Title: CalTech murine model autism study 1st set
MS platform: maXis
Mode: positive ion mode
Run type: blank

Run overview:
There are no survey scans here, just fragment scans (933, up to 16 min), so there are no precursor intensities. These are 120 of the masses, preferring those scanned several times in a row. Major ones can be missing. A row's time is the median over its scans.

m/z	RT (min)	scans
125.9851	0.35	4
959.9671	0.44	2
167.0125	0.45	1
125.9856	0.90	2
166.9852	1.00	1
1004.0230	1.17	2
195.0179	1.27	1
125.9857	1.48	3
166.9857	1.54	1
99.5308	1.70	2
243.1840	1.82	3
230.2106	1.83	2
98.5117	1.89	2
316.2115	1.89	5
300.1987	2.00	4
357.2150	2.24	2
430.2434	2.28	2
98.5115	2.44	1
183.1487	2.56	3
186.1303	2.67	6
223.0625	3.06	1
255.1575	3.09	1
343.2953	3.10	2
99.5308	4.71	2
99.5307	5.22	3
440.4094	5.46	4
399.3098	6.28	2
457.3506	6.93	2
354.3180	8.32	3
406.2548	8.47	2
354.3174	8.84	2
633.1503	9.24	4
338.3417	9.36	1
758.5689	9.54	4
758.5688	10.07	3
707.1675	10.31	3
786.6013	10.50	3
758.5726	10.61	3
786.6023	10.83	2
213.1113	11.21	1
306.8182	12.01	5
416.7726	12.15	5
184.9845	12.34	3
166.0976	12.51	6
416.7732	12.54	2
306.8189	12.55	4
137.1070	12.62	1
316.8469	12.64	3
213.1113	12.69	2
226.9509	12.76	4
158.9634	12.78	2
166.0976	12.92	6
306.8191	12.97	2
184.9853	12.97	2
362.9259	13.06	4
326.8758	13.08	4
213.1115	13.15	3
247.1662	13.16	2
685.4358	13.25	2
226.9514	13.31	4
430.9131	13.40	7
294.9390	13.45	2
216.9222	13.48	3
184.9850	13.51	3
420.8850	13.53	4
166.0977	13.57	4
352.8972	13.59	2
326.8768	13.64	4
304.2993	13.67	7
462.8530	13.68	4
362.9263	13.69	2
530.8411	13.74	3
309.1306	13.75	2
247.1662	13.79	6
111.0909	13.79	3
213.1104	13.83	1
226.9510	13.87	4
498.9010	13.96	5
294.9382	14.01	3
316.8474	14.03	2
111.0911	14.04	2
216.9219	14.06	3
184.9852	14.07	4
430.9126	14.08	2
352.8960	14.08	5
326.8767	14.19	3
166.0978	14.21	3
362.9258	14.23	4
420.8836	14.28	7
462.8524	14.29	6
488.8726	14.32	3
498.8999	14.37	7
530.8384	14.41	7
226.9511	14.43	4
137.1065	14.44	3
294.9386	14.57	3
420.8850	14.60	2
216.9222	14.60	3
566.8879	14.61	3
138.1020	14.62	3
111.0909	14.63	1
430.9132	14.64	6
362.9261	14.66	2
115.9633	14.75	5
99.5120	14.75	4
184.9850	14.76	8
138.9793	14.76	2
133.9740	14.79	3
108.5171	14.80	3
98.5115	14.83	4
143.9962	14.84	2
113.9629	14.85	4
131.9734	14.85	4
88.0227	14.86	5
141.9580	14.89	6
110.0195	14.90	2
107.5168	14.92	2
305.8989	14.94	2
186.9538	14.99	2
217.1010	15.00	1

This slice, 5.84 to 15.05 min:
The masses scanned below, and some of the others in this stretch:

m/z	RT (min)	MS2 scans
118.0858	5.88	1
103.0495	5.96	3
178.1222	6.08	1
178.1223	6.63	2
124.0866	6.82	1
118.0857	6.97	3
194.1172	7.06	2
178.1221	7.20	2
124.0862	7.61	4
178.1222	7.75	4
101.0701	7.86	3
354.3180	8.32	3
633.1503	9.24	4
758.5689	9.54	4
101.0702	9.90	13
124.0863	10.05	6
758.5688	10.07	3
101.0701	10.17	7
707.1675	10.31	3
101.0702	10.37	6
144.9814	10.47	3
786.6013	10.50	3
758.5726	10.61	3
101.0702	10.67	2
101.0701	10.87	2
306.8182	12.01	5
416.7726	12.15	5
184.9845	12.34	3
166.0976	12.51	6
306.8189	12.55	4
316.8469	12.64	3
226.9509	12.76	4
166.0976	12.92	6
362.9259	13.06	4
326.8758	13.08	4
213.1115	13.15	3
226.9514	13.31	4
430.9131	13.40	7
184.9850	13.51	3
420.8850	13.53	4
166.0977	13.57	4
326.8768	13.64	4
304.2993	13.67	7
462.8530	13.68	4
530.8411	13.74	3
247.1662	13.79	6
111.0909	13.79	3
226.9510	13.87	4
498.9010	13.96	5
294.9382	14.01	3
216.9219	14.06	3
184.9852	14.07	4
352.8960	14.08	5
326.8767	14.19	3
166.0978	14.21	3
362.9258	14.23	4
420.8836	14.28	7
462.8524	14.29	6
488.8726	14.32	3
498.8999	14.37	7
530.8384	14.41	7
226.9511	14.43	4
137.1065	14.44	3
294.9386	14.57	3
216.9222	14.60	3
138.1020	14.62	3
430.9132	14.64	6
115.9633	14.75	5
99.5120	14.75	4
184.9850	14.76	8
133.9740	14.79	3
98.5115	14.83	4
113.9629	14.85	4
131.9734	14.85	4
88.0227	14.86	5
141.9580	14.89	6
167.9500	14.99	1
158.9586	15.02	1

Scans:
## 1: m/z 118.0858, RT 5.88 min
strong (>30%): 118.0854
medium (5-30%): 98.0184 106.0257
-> Ion formula C5H12NO2+; adduct and structure open.

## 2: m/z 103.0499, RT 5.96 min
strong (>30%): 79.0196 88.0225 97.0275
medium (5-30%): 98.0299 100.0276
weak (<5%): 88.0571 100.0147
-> Best ion formula, uncertain: C3H7N2O2+. This scan alone may not settle the call. Some main peaks are unassigned, so the spectrum may be mixed.

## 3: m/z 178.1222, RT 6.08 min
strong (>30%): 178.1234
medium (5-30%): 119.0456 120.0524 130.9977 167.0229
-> Best ion formula, uncertain: C11H16NO+.

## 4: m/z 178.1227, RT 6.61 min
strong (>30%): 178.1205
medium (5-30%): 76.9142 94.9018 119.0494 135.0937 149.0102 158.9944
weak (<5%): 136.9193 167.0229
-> Best ion formula, uncertain: C11H16NO+.

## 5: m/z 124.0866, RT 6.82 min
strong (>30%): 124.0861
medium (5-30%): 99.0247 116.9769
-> Best ion formula, uncertain: C6H10N3+. This scan alone may not settle the call.

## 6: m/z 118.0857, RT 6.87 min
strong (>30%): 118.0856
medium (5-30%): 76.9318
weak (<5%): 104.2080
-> Best ion formula, uncertain: C5H12NO2+. This scan alone may not settle the call.

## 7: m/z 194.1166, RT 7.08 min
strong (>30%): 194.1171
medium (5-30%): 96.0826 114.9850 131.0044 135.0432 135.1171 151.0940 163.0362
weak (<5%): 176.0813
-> Best ion formula, uncertain: C11H16NO2+. This scan alone may not settle the call.

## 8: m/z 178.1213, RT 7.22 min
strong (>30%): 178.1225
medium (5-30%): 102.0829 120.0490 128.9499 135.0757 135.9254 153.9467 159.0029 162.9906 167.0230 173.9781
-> Best ion formula, uncertain: C11H16NO+. This scan alone may not settle the call.

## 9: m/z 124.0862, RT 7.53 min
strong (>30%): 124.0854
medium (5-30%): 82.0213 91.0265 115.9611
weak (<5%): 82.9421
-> Best ion formula, uncertain: C6H10N3+. This scan alone may not settle the call.

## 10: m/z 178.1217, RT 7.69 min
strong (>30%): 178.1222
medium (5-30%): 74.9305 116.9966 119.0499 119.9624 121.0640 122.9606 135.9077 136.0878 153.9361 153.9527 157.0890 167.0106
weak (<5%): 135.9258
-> Ion formula C11H16NO+; adduct and structure open. This scan alone may not settle the call.

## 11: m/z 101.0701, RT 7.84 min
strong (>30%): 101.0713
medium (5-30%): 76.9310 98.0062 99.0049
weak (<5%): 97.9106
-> Ion formula C4H9N2O+; adduct and structure open. This scan alone may not settle the call.

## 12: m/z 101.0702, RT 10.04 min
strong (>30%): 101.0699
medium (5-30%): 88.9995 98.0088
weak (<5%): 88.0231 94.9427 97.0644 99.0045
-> Best ion formula, uncertain: C4H9N2O+. This scan alone may not settle the call.

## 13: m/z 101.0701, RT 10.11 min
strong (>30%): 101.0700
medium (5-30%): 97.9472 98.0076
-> Best ion formula, uncertain: C4H9N2O+. This scan alone may not settle the call.

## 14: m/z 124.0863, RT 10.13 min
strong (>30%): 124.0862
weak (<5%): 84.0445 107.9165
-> Best ion formula, uncertain: C6H10N3+. This scan alone may not settle the call.

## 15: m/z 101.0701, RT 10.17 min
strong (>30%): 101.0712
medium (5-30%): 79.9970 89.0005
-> Best ion formula, uncertain: C4H9N2O+. This scan alone may not settle the call.

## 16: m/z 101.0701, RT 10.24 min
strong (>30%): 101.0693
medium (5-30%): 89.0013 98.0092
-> Best ion formula, uncertain: C4H9N2O+. This scan alone may not settle the call.

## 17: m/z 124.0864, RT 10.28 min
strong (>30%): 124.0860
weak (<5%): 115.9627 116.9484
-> Best ion formula, uncertain: C6H10N3+. This scan alone may not settle the call.

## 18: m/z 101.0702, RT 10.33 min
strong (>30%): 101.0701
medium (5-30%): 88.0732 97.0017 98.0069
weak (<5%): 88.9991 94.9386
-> Best ion formula, uncertain: C4H9N2O+. This scan alone may not settle the call.

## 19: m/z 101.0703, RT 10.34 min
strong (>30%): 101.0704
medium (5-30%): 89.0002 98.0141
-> Ion formula C4H9N2O+; adduct and structure open. This scan alone may not settle the call.

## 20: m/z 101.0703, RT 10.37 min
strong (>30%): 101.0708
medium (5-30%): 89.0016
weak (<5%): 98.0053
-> Best ion formula, uncertain: C4H9N2O+. This scan alone may not settle the call.

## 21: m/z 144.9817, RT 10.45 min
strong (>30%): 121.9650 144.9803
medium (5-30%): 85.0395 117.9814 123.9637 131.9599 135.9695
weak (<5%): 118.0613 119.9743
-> Reads as inorganic or metal-containing ion. Confidence 0.80.

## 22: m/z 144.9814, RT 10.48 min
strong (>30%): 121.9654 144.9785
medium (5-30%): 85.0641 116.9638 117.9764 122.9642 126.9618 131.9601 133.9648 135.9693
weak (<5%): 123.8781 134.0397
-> Reads as inorganic or metal-containing ion. This scan alone may not settle the call. Confidence 0.75.

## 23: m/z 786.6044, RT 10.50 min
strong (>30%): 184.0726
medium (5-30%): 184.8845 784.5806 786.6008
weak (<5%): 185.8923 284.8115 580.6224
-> Best ion formula, uncertain: C44H85NO8P+. Confidence 0.85.
Annotated peaks:
- 786.6008 = C44H85NO8P+ (precursor)
- 184.0726 = C5H15NO4P+

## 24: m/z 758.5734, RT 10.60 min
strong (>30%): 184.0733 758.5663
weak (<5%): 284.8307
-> Likely the lipid PC 34:2 (C42H80NO8P, [M+H]+). This scan alone may not settle the call. Confidence 0.84.
Annotated peaks:
- 758.5663 = C42H81NO8P+ (precursor)
- 184.0733 = C5H15NO4P+

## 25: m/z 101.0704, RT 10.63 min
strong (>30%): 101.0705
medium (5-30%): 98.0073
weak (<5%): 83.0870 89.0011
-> Best ion formula, uncertain: C4H9N2O+. This scan alone may not settle the call.

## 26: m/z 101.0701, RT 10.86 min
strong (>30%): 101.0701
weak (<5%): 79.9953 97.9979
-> Best ion formula, uncertain: C4H9N2O+. This scan alone may not settle the call.

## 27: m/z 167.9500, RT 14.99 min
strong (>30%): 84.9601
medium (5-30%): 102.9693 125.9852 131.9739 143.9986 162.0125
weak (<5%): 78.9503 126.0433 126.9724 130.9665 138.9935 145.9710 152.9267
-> Reads as inorganic or metal-containing ion. Confidence 0.80.

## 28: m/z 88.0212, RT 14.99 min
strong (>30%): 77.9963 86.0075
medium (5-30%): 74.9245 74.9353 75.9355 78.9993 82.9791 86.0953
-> Best ion formula, uncertain: C3H6NS+. The call may need more than this one scan.

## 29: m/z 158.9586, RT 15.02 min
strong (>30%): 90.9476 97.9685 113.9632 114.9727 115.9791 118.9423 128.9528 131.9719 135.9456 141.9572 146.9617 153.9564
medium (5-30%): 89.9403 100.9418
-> Reads as inorganic or metal-containing ion. This scan alone may not settle the call. Confidence 0.72.

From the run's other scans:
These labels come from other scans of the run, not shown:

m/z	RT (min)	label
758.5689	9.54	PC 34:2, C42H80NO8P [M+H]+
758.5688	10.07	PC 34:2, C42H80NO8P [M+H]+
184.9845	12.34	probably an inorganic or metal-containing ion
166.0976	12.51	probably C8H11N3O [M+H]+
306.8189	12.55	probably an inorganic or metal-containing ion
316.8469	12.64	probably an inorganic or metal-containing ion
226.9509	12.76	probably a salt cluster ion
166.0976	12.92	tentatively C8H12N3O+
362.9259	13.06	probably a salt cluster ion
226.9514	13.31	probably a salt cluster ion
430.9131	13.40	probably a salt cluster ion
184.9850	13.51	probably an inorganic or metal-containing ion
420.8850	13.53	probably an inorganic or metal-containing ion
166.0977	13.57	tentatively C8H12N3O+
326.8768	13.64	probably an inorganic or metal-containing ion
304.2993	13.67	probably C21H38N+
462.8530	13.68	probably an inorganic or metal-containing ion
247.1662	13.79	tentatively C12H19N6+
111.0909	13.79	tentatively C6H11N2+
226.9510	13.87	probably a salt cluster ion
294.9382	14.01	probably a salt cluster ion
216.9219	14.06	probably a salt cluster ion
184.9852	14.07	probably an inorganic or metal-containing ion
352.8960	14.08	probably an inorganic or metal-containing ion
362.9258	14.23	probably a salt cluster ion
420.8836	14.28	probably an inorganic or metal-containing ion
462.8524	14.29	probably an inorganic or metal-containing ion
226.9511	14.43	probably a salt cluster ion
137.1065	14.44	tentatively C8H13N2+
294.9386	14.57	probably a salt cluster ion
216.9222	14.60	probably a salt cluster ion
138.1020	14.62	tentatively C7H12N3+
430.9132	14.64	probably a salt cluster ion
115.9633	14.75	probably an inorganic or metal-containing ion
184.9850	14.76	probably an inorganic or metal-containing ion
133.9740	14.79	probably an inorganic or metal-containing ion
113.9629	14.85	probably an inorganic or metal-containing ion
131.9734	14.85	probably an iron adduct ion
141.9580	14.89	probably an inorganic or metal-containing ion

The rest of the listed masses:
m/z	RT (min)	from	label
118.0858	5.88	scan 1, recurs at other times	probably C5H12NO2+ (perhaps background, or a peak's tail)
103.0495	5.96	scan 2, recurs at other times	tentatively C3H7N2O2+ (the spectrum may be mixed) (perhaps background, or a peak's tail)
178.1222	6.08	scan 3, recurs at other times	tentatively C11H16NO+ (perhaps background, or a peak's tail)
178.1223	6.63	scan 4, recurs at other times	tentatively C11H16NO+ (perhaps background, or a peak's tail)
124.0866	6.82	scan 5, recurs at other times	tentatively C6H10N3+ (perhaps background, or a peak's tail)
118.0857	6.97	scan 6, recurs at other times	tentatively C5H12NO2+ (perhaps background, or a peak's tail)
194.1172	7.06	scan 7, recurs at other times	tentatively C11H16NO2+ (perhaps background, or a peak's tail)
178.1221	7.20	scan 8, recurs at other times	tentatively C11H16NO+ (perhaps background, or a peak's tail)
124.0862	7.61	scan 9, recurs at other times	tentatively C6H10N3+ (perhaps background, or a peak's tail)
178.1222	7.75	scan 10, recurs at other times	probably C11H16NO+ (perhaps background, or a peak's tail)
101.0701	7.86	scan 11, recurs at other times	probably C4H9N2O+ (perhaps background, or a peak's tail)
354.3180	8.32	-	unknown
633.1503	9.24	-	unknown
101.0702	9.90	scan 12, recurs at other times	tentatively C4H9N2O+ (perhaps background, or a peak's tail)
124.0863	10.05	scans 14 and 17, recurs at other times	tentatively C6H10N3+ (perhaps background, or a peak's tail)
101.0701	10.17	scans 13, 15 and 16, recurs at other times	tentatively C4H9N2O+ (perhaps background, or a peak's tail)
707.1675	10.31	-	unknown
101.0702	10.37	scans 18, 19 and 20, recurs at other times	tentatively C4H9N2O+ (perhaps background, or a peak's tail)
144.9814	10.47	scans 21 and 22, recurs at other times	probably an inorganic or metal-containing ion (perhaps background, or a peak's tail)
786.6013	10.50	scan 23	tentatively C44H85NO8P+
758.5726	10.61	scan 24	likely PC 34:2, C42H80NO8P [M+H]+
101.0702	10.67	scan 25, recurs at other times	tentatively C4H9N2O+ (perhaps background, or a peak's tail)
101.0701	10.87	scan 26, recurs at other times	tentatively C4H9N2O+ (perhaps background, or a peak's tail)
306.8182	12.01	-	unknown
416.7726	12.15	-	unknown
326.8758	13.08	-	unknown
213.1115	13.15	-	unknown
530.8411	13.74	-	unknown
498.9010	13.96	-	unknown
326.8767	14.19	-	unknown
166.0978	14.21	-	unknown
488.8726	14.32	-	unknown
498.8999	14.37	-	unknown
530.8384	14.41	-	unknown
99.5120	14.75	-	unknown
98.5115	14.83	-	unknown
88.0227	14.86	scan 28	tentatively C3H6NS+
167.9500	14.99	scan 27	probably an inorganic or metal-containing ion
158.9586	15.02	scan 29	probably an inorganic or metal-containing ion